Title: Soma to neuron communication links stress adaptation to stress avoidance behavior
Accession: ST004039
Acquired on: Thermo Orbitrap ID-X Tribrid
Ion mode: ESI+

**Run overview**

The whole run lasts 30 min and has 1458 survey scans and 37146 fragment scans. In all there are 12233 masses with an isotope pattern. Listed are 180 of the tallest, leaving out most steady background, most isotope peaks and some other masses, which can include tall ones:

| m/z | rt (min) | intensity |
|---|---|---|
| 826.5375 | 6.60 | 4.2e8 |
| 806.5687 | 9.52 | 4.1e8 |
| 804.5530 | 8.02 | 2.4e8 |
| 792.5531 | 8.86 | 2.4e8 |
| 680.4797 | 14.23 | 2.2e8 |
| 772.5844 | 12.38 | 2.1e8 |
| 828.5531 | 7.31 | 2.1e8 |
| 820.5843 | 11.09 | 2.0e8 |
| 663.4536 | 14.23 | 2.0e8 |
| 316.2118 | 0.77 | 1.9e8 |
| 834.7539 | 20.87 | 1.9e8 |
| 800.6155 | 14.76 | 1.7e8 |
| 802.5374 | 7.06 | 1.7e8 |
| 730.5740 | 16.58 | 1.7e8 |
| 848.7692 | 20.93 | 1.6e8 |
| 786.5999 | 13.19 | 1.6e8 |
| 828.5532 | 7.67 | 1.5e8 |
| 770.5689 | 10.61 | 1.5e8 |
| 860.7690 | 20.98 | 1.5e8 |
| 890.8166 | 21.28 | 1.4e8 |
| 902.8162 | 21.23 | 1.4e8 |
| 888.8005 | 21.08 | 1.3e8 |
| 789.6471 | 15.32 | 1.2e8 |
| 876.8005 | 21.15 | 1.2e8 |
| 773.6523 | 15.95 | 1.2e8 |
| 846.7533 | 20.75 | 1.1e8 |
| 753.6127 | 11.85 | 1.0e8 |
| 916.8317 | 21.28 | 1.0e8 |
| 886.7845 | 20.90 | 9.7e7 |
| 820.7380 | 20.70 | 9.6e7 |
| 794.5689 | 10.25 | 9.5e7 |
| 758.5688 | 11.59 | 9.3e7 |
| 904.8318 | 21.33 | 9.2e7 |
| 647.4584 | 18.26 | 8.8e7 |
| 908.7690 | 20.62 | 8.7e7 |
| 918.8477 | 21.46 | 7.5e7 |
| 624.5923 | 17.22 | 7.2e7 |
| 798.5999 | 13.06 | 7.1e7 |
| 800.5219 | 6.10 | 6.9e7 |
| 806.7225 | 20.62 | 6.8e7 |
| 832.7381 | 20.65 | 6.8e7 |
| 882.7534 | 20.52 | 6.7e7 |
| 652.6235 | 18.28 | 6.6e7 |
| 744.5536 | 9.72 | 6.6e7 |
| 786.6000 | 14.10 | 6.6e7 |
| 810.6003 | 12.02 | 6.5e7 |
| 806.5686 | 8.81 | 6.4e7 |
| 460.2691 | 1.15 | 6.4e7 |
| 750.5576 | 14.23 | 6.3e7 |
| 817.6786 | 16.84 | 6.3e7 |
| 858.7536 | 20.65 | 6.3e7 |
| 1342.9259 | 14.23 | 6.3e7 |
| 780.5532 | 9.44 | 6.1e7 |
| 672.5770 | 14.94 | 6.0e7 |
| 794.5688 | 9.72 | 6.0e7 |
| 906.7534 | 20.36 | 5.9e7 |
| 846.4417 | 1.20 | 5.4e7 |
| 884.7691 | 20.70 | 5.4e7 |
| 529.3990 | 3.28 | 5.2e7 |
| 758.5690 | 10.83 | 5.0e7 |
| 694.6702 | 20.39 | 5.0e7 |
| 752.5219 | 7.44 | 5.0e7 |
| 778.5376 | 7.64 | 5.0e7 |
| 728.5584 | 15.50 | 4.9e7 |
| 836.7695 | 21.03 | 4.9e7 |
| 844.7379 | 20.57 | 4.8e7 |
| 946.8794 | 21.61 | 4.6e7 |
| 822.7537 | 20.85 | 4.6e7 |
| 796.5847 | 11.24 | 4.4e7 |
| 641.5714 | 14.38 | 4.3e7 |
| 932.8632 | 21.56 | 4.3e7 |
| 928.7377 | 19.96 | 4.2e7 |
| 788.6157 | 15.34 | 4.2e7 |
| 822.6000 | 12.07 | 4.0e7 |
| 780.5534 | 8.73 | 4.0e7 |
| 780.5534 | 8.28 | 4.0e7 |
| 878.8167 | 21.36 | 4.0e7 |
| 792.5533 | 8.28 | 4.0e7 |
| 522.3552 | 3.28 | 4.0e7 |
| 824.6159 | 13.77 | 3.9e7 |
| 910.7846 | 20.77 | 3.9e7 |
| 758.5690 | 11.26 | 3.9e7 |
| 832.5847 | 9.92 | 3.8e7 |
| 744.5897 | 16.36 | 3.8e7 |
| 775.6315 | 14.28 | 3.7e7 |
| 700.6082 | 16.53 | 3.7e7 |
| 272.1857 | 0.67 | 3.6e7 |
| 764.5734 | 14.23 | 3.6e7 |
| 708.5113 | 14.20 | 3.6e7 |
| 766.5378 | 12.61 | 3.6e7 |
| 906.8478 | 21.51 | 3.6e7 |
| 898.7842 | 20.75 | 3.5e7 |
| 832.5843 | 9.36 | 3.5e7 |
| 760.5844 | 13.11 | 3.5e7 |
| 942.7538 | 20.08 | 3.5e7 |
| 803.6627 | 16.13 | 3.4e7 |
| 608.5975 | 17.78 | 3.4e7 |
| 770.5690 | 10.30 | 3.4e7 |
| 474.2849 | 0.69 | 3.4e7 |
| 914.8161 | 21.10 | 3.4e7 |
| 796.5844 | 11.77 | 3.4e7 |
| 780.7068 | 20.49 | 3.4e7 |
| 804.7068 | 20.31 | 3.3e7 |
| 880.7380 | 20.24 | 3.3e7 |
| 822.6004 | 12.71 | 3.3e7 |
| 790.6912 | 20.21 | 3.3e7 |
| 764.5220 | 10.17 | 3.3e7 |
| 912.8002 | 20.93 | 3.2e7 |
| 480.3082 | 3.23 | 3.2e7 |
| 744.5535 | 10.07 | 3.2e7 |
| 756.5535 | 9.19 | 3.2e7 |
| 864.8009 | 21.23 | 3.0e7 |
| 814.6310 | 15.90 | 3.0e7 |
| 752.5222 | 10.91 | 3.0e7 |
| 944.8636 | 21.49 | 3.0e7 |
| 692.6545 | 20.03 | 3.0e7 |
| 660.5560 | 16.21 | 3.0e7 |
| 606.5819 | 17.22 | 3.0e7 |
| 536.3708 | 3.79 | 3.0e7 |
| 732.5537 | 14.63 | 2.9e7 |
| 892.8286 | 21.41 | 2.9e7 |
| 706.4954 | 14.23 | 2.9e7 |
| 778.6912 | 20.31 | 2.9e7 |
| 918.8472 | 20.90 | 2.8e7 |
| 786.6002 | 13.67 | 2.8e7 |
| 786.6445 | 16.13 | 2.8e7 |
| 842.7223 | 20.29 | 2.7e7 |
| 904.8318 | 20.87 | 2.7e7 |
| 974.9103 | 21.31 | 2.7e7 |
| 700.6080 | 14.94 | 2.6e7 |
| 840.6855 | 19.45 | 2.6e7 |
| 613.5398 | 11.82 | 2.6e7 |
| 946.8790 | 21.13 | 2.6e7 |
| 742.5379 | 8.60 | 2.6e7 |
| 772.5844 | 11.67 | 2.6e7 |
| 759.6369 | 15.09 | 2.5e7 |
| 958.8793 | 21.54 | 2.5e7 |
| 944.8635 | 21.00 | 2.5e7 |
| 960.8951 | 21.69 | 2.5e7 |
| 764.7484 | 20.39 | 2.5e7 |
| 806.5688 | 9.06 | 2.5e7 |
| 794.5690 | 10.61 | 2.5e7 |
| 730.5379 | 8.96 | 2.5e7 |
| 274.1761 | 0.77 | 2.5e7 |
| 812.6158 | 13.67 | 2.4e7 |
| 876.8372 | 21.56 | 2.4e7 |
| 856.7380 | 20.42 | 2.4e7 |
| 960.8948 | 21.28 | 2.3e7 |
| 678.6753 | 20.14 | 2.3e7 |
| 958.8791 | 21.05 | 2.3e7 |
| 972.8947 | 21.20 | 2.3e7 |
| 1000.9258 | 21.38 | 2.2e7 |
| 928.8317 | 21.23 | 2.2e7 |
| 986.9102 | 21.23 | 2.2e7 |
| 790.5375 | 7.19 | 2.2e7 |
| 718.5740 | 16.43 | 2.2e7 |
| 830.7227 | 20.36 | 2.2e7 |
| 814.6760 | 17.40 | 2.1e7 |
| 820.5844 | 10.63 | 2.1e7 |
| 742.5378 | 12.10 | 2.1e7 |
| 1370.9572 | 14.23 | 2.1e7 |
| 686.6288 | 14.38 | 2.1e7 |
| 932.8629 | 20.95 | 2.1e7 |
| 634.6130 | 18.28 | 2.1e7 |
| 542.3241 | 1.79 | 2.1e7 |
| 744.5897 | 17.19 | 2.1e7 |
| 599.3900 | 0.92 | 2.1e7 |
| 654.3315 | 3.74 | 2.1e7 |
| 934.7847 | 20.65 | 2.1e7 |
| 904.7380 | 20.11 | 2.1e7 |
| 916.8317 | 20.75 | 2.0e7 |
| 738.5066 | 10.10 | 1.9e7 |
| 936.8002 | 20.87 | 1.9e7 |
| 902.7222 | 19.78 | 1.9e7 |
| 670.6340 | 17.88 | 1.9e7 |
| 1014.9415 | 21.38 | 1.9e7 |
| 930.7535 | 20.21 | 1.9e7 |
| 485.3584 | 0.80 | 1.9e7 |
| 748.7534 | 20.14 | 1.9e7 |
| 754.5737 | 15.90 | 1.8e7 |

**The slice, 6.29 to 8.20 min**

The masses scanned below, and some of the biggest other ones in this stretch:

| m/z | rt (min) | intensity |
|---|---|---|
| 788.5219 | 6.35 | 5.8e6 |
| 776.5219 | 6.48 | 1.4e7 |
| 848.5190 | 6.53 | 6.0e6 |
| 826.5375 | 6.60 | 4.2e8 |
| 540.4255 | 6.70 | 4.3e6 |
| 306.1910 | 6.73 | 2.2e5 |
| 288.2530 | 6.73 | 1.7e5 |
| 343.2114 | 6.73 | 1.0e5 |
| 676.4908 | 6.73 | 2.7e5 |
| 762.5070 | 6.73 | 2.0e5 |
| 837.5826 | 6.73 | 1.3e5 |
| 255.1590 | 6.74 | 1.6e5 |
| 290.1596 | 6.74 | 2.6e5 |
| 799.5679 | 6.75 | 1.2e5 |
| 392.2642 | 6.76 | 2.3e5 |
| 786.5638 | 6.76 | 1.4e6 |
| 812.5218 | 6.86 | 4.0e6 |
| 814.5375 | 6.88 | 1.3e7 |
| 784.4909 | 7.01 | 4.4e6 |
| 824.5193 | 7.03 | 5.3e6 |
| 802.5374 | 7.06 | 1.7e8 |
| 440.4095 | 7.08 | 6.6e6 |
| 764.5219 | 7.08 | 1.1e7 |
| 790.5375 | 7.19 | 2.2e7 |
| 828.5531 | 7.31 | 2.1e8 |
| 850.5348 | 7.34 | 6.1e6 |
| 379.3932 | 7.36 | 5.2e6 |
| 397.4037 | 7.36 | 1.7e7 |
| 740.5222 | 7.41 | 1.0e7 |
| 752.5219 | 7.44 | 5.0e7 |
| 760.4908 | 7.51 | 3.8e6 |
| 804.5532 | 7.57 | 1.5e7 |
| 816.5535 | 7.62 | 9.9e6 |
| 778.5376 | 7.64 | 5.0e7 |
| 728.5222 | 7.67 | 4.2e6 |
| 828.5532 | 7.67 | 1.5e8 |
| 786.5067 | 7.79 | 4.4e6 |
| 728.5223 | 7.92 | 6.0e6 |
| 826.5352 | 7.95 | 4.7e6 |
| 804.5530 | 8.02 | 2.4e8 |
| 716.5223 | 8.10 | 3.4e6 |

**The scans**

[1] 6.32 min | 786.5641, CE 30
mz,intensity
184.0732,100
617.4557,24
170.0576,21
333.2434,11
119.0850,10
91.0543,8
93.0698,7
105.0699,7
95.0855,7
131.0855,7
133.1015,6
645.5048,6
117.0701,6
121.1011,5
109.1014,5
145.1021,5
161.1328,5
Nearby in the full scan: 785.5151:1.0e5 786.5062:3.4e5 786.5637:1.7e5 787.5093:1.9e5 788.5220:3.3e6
Ion formula probably C43H81NO9P+. The spectrum may be mixed.
Peak assignments: 91.0543: C7H7+ | 93.0698: C7H9+ | 95.0855: C7H11+ | 105.0699: C8H9+ | 109.1014: C8H13+ | 117.0701: C9H9+ | 119.0850: C9H11+ | 121.1011: C9H13+ | 131.0855: C10H11+ | 133.1015: C10H13+ | 161.1328: C12H17+ | 170.0576: C4H13NO4P+ | 184.0732: C5H15NO4P+

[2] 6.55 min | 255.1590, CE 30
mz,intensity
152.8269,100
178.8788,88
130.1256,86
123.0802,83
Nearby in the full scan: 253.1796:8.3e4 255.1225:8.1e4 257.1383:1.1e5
Ion formula probably C14H23O4+. This scan alone may not settle the call. Much of the strong signal is not assigned to this ion.

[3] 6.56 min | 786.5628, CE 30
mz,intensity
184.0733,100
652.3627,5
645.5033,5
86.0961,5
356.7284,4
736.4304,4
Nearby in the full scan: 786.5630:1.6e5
Ion formula probably C43H81NO9P+. (p = 0.69).
Peak assignments: 86.0961: C5H12N+ | 184.0733: C5H15NO4P+

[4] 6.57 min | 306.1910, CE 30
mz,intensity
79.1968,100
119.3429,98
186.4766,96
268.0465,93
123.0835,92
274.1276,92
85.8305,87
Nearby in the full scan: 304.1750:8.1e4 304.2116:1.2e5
Ion formula probably C14H28NO6+. This scan alone may not settle the call. Much of the strong signal is not assigned to this ion.

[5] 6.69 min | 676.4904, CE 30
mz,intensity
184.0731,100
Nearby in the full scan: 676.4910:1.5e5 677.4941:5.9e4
Lipid: PC 28:1 (C36H70NO8P, [M+H]+). Sum composition; the individual chains are not resolved.
Peak assignments: 184.0731: C5H15NO4P+

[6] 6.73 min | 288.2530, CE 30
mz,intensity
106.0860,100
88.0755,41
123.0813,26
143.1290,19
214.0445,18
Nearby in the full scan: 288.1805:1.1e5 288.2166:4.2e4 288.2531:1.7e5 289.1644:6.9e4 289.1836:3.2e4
Likely formula C16H33NO3 ([M+H]+, ion C16H34NO3+). (p = 0.90).
Chance of each structure for C16H33NO3 [M+H]+: Lauryl diethanolamide, CCCCCCCCCCCC(=O)N(CCO)CCO (32%) | other (68%)
Peak assignments: 88.0755: C4H10NO+ | 106.0860: C4H12NO2+

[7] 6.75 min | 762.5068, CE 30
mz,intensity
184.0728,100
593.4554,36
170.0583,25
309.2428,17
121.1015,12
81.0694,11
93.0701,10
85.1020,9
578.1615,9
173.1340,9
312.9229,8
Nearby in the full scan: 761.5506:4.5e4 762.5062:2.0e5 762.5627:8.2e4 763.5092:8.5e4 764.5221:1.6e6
Composition C43H73NO8P+; not identified further. (p = 0.99). Class: Glycerophospholipids.
Peak assignments: 81.0694: C6H9+ | 85.1020: C6H13+ | 93.0701: C7H9+ | 121.1015: C9H13+ | 184.0728: C5H15NO4P+ | 593.4554: C39H61O4+

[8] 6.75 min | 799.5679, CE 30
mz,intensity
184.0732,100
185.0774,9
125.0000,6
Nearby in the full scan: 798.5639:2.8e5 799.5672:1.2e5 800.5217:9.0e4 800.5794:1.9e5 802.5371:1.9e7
Likely the lipid PC 36:4;O (C44H80NO9P, [M+H]+). The selected precursor is its M+1 isotope peak. (p = 0.88)

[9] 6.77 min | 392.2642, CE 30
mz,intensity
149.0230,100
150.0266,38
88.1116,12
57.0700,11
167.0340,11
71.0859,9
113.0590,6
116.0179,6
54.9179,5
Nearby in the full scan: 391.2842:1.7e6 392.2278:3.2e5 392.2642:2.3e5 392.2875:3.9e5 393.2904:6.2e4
Ion formula probably C19H38NO7+. Another ion of the same compound would help confirm this. (p = 0.65) The spectrum may be mixed.
Peak assignments: 57.0700: C4H9+ | 71.0859: C5H11+ | 88.1116: C5H14N+ | 113.0590: C6H9O2+ | 149.0230: C8H5O3+ | 167.0340: C8H7O4+

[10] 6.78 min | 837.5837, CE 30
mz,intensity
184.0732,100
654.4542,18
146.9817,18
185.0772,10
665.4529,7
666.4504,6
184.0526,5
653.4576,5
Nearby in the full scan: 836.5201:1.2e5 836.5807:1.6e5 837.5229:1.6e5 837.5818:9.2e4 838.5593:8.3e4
Ion formula probably C47H83NO9P+. The spectrum may be mixed.

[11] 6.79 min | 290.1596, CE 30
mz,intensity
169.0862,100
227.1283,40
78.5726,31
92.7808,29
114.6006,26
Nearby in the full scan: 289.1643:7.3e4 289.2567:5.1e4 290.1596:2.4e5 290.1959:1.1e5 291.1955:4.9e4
Composition C13H24NO6+; not identified further. This scan alone may not settle the call. (p = 0.93).
Chance of each structure for C13H23NO6 [M+H]+: diethyl 2-[(2S)-4-methyl-1-nitropentan-2-yl]propanedioate, CCOC(=O)C(C(=O)OCC)C(CC(C)C)C[N+](=O)[O-] (21%) | other (79%)
Peak assignments: 169.0862: C9H13O3+ | 227.1283: C12H19O4+ loss of CH5NO2

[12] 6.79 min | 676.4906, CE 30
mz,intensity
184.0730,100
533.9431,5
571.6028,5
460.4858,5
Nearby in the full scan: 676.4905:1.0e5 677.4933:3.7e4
Likely formula C36H70NO8P ([M+H]+, ion C36H71NO8P+). (p = 0.84). Class: Glycerophospholipids.
Peak assignments: 184.0730: C5H15NO4P+ | 460.4858: C32H62N+

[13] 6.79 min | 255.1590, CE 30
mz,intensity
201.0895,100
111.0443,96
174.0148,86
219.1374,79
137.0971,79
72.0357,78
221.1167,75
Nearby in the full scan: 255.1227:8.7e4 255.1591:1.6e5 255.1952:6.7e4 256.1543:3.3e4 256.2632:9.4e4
Ion formula probably C14H23O4+. This scan alone may not settle the call.

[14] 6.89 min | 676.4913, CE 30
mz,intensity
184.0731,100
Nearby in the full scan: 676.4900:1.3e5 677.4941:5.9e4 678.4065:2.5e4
Likely formula C36H70NO8P ([M+H]+, ion C36H71NO8P+). This scan alone may not settle the call. (p = 0.91).
Peak assignments: 184.0731: C5H15NO4P+

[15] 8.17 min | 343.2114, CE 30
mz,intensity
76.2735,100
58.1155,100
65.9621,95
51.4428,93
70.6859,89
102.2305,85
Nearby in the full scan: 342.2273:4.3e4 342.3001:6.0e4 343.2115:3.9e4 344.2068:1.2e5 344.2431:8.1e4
Ion formula probably C18H31O6+. Another ion of the same compound would help confirm this. Much of the strong signal is not assigned to this ion.

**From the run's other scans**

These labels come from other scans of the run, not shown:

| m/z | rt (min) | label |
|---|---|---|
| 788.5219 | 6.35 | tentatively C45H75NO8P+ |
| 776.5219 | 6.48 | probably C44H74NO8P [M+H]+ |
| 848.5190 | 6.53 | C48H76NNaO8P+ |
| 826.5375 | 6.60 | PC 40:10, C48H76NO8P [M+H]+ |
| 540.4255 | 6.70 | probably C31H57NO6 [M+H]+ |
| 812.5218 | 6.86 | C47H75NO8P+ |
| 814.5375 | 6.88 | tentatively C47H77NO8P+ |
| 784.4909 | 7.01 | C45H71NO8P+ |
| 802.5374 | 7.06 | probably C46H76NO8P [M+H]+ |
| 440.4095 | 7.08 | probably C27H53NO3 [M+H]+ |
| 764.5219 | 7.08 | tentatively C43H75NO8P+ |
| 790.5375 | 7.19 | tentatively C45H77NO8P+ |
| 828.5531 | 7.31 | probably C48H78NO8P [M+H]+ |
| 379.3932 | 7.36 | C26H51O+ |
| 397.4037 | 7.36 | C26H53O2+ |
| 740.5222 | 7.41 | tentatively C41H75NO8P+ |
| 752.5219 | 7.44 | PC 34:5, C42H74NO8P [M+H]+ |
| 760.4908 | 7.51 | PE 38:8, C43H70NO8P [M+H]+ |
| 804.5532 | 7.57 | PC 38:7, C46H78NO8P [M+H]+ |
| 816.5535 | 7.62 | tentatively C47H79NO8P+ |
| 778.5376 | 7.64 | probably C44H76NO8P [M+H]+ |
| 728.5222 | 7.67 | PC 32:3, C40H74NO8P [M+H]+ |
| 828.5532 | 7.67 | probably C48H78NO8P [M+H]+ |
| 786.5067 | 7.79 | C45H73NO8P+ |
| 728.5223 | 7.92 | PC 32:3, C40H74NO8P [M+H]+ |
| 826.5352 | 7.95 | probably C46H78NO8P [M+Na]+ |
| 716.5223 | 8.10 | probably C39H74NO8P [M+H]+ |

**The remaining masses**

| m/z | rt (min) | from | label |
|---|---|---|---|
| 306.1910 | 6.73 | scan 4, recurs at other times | tentatively C14H28NO6+ (the spectrum may be mixed) (perhaps background, or a peak's tail) |
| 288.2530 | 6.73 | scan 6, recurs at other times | probably C16H33NO3 [M+H]+ (perhaps background, or a peak's tail) |
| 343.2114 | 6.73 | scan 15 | tentatively C18H31O6+ (the spectrum may be mixed) |
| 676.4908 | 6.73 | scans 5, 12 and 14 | PC 28:1, C36H70NO8P [M+H]+ |
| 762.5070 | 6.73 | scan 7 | C43H73NO8P+ |
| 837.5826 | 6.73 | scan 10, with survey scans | probably an isotope peak of 836.5795 |
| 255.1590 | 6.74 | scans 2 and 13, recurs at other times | tentatively C14H23O4+ (the spectrum may be mixed) (perhaps background, or a peak's tail) |
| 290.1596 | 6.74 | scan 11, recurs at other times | probably C13H24NO6+ (perhaps background, or a peak's tail) |
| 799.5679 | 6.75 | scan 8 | perhaps an isotope peak of C44H81NO9P+ |
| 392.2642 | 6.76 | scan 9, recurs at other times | tentatively C19H38NO7+ (the spectrum may be mixed) (perhaps background, or a peak's tail) |
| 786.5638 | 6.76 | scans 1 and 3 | tentatively C43H81NO9P+ (the spectrum may be mixed) |
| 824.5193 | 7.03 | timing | probably [M+Na]+ of the molecule that gives 802.5374 (C46H76NO8P) |
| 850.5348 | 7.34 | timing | probably [M+Na]+ of the molecule that gives 828.5531 (C48H78NO8P) |
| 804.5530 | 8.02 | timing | probably [M+H]+ of the molecule that gives 826.5352 (C46H78NO8P) |

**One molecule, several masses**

- At 7.06 min, 2 masses probably come from one molecule, C46H76NO8P: 802.5374 [M+H]+ and 824.5193 [M+Na]+.
- At 7.31 min, 2 masses probably come from one molecule, C48H78NO8P: 828.5531 [M+H]+ and 850.5348 [M+Na]+.
- At 7.95 min, 2 masses probably come from one molecule, C46H78NO8P: 826.5352 [M+Na]+ and 804.5530 [M+H]+.